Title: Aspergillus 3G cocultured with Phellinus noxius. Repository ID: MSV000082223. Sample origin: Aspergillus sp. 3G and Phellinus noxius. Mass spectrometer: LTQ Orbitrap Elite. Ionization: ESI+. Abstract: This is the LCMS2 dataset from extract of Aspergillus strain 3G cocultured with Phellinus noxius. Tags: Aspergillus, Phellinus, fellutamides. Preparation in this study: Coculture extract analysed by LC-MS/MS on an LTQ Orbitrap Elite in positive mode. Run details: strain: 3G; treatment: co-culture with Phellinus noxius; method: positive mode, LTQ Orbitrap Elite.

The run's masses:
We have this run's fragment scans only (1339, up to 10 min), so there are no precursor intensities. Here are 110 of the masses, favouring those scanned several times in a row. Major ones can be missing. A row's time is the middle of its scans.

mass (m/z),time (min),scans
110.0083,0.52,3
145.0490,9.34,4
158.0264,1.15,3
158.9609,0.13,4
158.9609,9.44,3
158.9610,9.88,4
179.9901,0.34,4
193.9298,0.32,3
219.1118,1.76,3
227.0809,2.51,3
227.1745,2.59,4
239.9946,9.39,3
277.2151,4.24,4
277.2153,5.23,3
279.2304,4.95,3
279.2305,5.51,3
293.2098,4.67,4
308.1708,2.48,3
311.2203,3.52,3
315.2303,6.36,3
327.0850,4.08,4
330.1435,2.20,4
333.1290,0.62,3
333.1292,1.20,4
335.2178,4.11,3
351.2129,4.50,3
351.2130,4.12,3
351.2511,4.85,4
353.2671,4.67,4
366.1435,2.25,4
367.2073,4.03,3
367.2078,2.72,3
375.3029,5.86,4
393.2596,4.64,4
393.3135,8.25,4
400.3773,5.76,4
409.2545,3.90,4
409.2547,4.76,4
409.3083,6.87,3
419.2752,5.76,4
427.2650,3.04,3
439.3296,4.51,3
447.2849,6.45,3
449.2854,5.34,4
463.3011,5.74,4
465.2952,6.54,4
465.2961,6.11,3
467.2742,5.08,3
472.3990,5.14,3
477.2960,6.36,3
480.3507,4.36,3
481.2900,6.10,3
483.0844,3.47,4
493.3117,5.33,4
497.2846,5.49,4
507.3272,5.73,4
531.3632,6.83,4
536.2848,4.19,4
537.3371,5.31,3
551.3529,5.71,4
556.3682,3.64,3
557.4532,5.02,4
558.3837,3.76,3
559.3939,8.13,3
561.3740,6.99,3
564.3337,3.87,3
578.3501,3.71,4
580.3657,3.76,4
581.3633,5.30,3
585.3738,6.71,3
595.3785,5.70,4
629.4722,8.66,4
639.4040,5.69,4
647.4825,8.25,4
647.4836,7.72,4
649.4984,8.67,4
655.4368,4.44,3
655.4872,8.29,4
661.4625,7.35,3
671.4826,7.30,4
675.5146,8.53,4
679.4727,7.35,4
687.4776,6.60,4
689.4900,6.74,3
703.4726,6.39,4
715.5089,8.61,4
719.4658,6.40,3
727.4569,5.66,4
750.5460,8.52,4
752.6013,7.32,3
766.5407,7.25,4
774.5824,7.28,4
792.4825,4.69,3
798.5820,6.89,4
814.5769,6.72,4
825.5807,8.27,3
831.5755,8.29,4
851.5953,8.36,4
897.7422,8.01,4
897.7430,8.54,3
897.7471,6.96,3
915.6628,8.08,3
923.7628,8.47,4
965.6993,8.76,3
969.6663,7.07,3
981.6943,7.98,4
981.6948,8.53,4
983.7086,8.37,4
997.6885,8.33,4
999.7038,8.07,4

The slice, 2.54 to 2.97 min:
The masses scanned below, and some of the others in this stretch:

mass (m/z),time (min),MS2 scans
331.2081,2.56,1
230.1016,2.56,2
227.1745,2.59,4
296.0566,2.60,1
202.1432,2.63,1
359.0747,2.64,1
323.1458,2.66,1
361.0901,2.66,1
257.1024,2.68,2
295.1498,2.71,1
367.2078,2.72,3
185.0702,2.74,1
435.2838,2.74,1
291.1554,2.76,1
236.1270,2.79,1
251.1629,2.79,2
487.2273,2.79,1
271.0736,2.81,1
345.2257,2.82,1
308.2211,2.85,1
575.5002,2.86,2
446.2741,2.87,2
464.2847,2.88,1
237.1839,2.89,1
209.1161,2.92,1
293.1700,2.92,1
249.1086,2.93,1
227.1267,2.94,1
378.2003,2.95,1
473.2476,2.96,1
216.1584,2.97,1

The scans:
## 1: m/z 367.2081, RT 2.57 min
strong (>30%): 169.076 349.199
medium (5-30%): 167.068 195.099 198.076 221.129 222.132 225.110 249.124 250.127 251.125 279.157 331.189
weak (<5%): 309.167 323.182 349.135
Neutral losses: H2O to 349.199.

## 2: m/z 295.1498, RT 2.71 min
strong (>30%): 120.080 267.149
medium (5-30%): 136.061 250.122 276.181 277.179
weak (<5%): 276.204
Low-mass fragments fit 136.061 C5H6N5+. Often a marker: 136.061 (protonated adenine); isomers are possible.

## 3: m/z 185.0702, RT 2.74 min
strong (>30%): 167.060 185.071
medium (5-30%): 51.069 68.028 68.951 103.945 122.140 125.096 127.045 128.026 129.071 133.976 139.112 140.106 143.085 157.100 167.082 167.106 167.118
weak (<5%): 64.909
Tentative composition C11H9N2O+.

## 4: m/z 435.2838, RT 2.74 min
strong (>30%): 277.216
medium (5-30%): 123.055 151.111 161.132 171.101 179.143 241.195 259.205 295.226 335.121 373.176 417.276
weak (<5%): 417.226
Formula candidates: C24H39N2O5+ 0.52. Assuming C24H39N2O5+: fragments: 295.226 C18H31O3+, 277.216 C18H29O2+, 259.205 C18H27O+, 241.195 C18H25+, 179.143 C12H19O+, 171.101 C9H15O3+, 161.132 C12H17+, 151.111 C10H15O+, 123.055 C6H7N2O+.

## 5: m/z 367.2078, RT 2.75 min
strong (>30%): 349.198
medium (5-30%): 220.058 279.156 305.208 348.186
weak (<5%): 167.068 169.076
Tentative composition C18H32NaO6+. This ion alone may not settle the call. Estimated probability 0.90.
Peak formulas, by exact mass: 167.068 C7H12NaO3+; 279.156 C14H24NaO4+ loss of C4H8O2; 305.208 C17H30NaO3+ loss of CH2O3; 349.198 C18H30NaO5+ loss of H2O

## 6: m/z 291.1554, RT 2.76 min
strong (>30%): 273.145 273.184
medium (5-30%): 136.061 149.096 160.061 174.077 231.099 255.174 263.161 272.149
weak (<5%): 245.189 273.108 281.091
Neutral losses: H2O to 273.145. Low-mass fragments fit 174.077 C8H8N5+, 160.061 C7H6N5+, 149.096 C10H13O+, 136.061 C5H6N5+. Often a marker: 136.061 (protonated adenine); isomers are possible.

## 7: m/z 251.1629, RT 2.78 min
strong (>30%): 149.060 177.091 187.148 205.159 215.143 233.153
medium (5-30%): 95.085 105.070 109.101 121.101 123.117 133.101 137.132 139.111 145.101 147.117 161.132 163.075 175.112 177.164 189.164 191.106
Ion C15H23O3+, likely [M+H]+ of C15H22O3; structure open. Estimated probability 0.96. Likely class: Prenol lipids.
Peak formulas, by exact mass: 95.085 C7H11+; 105.070 C8H9+; 109.101 C8H13+; 121.101 C9H13+; 123.117 C9H15+; 133.101 C10H13+; 137.132 C10H17+; 139.111 C9H15O+; 145.101 C11H13+; 147.117 C11H15+; 149.060 C9H9O2+; 161.132 C12H17+ loss of C3H6O3; 163.075 C10H11O2+ loss of C5H12O; 175.112 C12H15O+ loss of C3H8O2; 177.091 C11H13O2+ loss of C4H10O; 177.164 C13H21+ loss of C2H2O3; 187.148 C14H19+ loss of CH2O2 + H2O; 189.164 C14H21+ loss of CH2O3; 191.106 C12H15O2+ loss of C3H8O; 205.159 C14H21O+ loss of CH2O2; 215.143 C15H19O+ loss of 2 H2O; 233.153 C15H21O2+ loss of H2O

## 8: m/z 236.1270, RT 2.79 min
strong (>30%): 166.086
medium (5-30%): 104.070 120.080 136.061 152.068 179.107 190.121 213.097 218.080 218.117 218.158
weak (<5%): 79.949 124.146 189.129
Tentative composition C13H18NO3+. Estimated probability 0.81.
Peak formulas, by exact mass: 104.070 C4H10NO2+; 120.080 C8H10N+; 166.086 C9H12NO2+ loss of C4H6O; 179.107 C11H15O2+ loss of C2H3NO; 190.121 C12H16NO+ loss of CH2O2; 218.117 C13H16NO2+ loss of H2O
Candidates for C13H17NO3 [M+H]+, with the chance of each: 29% 2-(2-methylpropanoylamino)-3-phenylpropanoic acid, CC(C)C(=O)NC(Cc1ccccc1)C(=O)O; 16% Phe-C4:0, CCCC(=O)NC(Cc1ccccc1)C(=O)O; 55% other

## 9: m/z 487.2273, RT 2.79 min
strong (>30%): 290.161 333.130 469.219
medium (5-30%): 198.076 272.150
Tentative composition C23H31N6O6+. Estimated probability 0.70.
Peak formulas, by exact mass: 198.076 C9H12NO4+; 272.150 C14H18N5O+; 290.161 C14H20N5O2+; 333.130 C14H17N6O4+; 469.219 C23H29N6O5+ loss of H2O

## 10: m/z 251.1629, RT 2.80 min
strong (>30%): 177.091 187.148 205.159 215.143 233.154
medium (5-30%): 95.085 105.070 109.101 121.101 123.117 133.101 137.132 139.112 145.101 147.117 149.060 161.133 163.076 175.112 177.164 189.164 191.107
Ion C15H23O3+, likely [M+H]+ of C15H22O3; structure open. Estimated probability 0.96.
Peak formulas, by exact mass: 95.085 C7H11+; 105.070 C8H9+; 109.101 C8H13+; 121.101 C9H13+; 123.117 C9H15+; 133.101 C10H13+; 137.132 C10H17+; 139.112 C9H15O+; 145.101 C11H13+; 147.117 C11H15+; 149.060 C9H9O2+; 161.133 C12H17+ loss of C3H6O3; 163.076 C10H11O2+ loss of C5H12O; 175.112 C12H15O+ loss of C3H8O2; 177.091 C11H13O2+ loss of C4H10O; 177.164 C13H21+ loss of C2H2O3; 187.148 C14H19+ loss of CH2O2 + H2O; 189.164 C14H21+ loss of CH2O3; 191.107 C12H15O2+ loss of C3H8O; 205.159 C14H21O+ loss of CH2O2; 215.143 C15H19O+ loss of 2 H2O; 233.154 C15H21O2+ loss of H2O

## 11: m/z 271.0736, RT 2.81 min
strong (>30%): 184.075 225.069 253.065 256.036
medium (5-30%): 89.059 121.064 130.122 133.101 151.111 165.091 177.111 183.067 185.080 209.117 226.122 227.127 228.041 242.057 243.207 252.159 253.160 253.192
Neutral losses: H2O to 253.065, CH2O2 to 225.069. Low-mass fragments fit 165.091 C10H13O2+, 151.111 C10H15O+, 133.101 C10H13+, 121.064 C8H9O+.

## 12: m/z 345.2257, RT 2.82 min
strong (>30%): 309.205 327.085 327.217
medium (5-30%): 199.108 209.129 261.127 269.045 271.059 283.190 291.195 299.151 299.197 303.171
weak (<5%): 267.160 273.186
Composition C18H33O6+; not identified further. Estimated probability 0.96.
Peak formulas, by exact mass: 283.190 C16H27O4+ loss of C2H6O2; 291.195 C18H27O3+ loss of 3 H2O; 309.205 C18H29O4+ loss of 2 H2O; 327.217 C18H31O5+ loss of H2O
Candidates for C18H32O6 [M+H]+, with the chance of each: 9% delta14-9-PhytoF, CCC(O)C=CC(O)C1CC(O)C(CCCCCCCC(=O)O)O1; 4% delta10-13-PhytoF, CCC1OC(C(O)C=CC(O)CCCCCCCC(=O)O)CC1O; 87% other

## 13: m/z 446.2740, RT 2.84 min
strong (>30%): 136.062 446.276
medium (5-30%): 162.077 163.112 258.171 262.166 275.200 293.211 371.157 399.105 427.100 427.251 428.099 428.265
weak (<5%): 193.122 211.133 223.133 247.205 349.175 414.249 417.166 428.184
Tentative composition C23H36N5O4+. Estimated probability 0.58.
Peak formulas, by exact mass: 136.062 C5H6N5+; 162.077 C7H8N5+; 163.112 C11H15O+; 193.122 C12H17O2+; 211.133 C12H19O3+; 223.133 C13H19O3+; 247.205 C17H27O+; 258.171 C14H20N5+; 262.166 C13H20N5O+; 275.200 C18H27O2+; 293.211 C18H29O3+; 414.249 C22H32N5O3+ loss of CH4O; 428.265 C23H34N5O3+ loss of H2O; 446.276 C23H36N5O4+ (precursor)

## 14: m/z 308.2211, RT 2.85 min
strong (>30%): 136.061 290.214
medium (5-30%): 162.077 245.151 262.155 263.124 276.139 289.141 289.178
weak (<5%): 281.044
No confident match or formula.

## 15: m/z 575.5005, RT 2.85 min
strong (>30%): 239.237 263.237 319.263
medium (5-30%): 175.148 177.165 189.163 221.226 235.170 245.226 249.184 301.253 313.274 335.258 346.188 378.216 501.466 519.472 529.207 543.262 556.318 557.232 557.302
Tentative composition C37H67O4+.
Peak formulas, by exact mass: 175.148 C13H19+; 189.163 C14H21+; 221.226 C16H29+; 239.237 C16H31O+; 245.226 C18H29+; 249.184 C16H25O2+; 263.237 C18H31O+; 301.253 C21H33O+; 313.274 C19H37O3+; 319.263 C21H35O2+; 335.258 C21H35O3+; 501.466 C34H61O2+ loss of C3H6O2

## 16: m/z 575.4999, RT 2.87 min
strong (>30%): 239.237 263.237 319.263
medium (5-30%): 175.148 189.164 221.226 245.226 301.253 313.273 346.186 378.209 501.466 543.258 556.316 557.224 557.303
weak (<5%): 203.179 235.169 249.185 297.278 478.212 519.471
Tentative composition C37H67O4+.
Peak formulas, by exact mass: 175.148 C13H19+; 189.164 C14H21+; 203.179 C15H23+; 221.226 C16H29+; 235.169 C15H23O2+; 239.237 C16H31O+; 245.226 C18H29+; 249.185 C16H25O2+; 263.237 C18H31O+; 297.278 C19H37O2+; 301.253 C21H33O+; 313.273 C19H37O3+; 319.263 C21H35O2+; 501.466 C34H61O2+ loss of C3H6O2

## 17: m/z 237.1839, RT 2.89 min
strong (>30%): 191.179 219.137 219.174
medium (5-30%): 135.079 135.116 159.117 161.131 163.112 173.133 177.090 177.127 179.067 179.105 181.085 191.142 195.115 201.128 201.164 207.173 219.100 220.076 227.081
Composition C15H25O2+; not identified further. Estimated probability 1.00.
Peak formulas, by exact mass: 135.079 C9H11O+; 135.116 C10H15+; 159.117 C12H15+; 163.112 C11H15O+ loss of C4H10O; 173.133 C13H17+; 177.127 C12H17O+ loss of C3H8O; 191.142 C13H19O+ loss of C2H6O; 191.179 C14H23+ loss of CH2O2; 201.164 C15H21+ loss of 2 H2O; 207.173 C14H23O+ loss of CH2O; 219.174 C15H23O+ loss of H2O

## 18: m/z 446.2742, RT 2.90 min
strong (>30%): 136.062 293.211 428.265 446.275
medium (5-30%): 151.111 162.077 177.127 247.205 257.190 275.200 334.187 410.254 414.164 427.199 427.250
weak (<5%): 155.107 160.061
Tentative composition C23H36N5O4+. Estimated probability 0.58.
Peak formulas, by exact mass: 136.062 C5H6N5+; 151.111 C10H15O+; 155.107 C9H15O2+; 160.061 C7H6N5+; 162.077 C7H8N5+; 177.127 C12H17O+; 247.205 C17H27O+; 257.190 C18H25O+; 275.200 C18H27O2+; 293.211 C18H29O3+; 334.187 C16H24N5O3+; 410.254 C23H32N5O2+ loss of 2 H2O; 428.265 C23H34N5O3+ loss of H2O; 446.275 C23H36N5O4+ (precursor)

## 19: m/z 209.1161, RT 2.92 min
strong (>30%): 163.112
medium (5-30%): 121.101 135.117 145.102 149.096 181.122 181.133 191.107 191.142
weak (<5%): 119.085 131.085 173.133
Ion C12H17O3+, likely [M+H]+ of C12H16O3; structure open. Estimated probability 0.90.
Peak formulas, by exact mass: 119.085 C9H11+ loss of C3H6O3; 121.101 C9H13+ loss of C3H4O3; 131.085 C10H11+ loss of C2H6O3; 135.117 C10H15+ loss of C2H2O3; 149.096 C10H13O+ loss of C2H4O2; 163.112 C11H15O+ loss of CH2O2; 181.122 C11H17O2+ loss of CO; 191.107 C12H15O2+ loss of H2O

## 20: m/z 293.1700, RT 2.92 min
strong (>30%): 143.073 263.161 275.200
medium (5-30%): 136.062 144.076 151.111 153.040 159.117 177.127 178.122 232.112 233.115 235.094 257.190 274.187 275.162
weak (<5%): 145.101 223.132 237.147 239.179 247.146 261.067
Neutral losses: CH2O to 263.161. Low-mass fragments fit 136.062 C5H6N5+.

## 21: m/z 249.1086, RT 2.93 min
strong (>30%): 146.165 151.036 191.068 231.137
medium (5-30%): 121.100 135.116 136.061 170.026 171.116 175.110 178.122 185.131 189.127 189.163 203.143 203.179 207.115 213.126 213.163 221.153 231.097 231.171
Tentative composition C12H18NaO4+. This spectrum alone may not be enough to confirm it. Much of the strong signal is not assigned to this ion.

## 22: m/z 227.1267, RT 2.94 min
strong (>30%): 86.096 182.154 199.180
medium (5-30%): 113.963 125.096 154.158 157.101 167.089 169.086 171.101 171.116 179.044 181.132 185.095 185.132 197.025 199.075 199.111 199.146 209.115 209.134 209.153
Low-mass fragments fit 171.101 C9H15O3+, 169.086 C9H13O3+, 125.096 C8H13O+, 86.096 C5H12N+. Often a marker: 86.096 (leucine or isoleucine immonium); isomers are possible.

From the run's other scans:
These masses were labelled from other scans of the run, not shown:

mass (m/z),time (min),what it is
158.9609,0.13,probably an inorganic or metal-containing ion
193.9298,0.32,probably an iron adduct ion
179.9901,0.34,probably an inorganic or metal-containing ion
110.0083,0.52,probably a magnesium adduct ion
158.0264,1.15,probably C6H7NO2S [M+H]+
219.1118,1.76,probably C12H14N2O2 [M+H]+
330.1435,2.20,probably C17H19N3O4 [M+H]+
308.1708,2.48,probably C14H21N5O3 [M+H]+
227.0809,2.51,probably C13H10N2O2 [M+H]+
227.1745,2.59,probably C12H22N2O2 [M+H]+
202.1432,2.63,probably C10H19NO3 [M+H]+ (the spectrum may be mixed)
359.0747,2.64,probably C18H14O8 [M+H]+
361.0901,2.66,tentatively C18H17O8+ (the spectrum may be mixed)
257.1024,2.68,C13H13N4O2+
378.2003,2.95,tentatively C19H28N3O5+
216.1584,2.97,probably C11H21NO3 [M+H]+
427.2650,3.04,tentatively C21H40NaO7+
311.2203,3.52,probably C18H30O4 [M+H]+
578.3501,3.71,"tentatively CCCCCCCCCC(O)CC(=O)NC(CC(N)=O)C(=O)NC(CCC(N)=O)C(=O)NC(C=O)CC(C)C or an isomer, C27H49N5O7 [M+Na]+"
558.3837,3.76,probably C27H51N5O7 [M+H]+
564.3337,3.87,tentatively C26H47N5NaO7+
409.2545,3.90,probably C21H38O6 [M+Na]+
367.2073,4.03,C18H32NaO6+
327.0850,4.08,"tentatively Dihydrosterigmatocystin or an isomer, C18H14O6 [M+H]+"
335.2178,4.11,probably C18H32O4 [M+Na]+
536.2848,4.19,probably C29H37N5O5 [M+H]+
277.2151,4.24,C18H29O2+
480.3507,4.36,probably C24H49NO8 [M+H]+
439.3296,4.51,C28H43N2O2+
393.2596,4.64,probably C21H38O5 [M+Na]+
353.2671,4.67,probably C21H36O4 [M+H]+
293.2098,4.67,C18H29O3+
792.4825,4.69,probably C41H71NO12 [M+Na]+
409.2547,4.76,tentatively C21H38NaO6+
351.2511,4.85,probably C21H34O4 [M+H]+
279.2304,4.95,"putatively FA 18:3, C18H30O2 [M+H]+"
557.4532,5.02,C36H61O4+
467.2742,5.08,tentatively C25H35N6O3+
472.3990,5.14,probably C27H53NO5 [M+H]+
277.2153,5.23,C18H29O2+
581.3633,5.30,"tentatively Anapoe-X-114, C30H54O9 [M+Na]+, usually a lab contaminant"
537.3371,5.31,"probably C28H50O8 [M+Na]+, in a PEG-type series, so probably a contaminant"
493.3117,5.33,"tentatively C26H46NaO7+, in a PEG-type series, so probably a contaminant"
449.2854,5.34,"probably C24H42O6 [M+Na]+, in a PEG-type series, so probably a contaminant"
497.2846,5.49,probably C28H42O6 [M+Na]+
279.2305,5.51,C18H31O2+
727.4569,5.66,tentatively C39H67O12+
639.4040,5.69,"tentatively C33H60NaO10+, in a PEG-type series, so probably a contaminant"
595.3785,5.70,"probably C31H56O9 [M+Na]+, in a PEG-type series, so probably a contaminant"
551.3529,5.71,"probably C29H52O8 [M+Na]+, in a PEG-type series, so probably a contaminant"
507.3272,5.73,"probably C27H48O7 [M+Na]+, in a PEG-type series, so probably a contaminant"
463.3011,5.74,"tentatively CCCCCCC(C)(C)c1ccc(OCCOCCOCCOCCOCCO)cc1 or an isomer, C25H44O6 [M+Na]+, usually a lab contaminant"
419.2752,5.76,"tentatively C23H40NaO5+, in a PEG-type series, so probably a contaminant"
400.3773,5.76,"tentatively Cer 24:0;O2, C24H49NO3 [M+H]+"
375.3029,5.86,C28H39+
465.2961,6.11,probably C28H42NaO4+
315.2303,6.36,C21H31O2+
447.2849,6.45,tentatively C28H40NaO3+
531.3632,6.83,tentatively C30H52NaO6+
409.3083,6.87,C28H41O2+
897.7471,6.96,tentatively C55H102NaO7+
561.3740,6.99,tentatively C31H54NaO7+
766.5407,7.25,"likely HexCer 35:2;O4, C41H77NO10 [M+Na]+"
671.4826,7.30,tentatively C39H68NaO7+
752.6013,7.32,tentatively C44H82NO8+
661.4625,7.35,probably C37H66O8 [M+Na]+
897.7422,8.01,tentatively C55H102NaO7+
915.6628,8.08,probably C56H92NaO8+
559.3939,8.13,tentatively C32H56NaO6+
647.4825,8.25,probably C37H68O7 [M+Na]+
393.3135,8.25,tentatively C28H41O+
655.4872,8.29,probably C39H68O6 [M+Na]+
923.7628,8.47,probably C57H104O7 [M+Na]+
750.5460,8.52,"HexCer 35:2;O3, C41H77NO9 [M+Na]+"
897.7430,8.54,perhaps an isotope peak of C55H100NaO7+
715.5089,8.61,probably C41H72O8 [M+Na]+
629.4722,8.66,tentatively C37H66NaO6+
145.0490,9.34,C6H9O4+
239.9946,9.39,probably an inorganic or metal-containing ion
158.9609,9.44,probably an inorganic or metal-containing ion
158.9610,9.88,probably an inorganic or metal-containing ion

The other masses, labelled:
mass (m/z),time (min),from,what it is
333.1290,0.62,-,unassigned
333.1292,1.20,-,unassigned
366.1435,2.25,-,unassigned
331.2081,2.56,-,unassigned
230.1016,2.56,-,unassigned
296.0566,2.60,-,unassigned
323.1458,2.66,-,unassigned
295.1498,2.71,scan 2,unassigned
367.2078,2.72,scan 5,tentatively C18H32NaO6+
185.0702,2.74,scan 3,tentatively C11H9N2O+
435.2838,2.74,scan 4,unassigned
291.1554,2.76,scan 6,unassigned
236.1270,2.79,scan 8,tentatively C13H18NO3+
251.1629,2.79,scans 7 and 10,probably C15H22O3 [M+H]+
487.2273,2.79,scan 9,tentatively C23H31N6O6+
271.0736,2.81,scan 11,unassigned
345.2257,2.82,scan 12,C18H33O6+
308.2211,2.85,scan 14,unassigned
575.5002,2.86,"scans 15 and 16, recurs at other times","tentatively C37H67O4+ (perhaps background, or a peak's tail)"
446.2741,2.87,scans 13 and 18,tentatively C23H36N5O4+
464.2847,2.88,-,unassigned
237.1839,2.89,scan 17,C15H25O2+
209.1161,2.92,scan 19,probably C12H16O3 [M+H]+
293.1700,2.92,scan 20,unassigned
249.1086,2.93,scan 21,tentatively C12H18NaO4+ (the spectrum may be mixed)
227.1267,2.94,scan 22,unassigned
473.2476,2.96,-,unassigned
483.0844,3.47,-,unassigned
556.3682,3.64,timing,probably [M+H]+ of the molecule that gives 578.3501 (C27H49N5O7)
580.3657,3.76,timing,probably [M+Na]+ of the molecule that gives 558.3837 (C27H51N5O7)
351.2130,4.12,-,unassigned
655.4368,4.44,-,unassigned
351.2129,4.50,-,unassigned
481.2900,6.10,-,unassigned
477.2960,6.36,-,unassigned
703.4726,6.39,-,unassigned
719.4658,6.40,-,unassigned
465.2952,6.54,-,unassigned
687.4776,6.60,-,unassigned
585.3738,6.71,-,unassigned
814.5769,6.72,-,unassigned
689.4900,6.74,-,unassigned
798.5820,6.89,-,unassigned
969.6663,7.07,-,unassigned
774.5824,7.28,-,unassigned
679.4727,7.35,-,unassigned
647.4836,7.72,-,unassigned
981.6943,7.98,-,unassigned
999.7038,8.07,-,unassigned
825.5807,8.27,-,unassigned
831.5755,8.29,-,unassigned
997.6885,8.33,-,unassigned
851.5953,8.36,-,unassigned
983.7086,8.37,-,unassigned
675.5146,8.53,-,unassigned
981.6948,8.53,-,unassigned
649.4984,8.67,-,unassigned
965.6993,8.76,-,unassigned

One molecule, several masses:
- At 3.71 min, 2 masses probably come from one molecule, tentatively CCCCCCCCCC(O)CC(=O)NC(CC(N)=O)C(=O)NC(CCC(N)=O)C(=O)NC(C=O)CC(C)C or an isomer (C27H49N5O7): 578.3501 [M+Na]+ and 556.3682 [M+H]+.
- At 3.76 min, 2 masses probably come from one molecule, C27H51N5O7: 558.3837 [M+H]+ and 580.3657 [M+Na]+.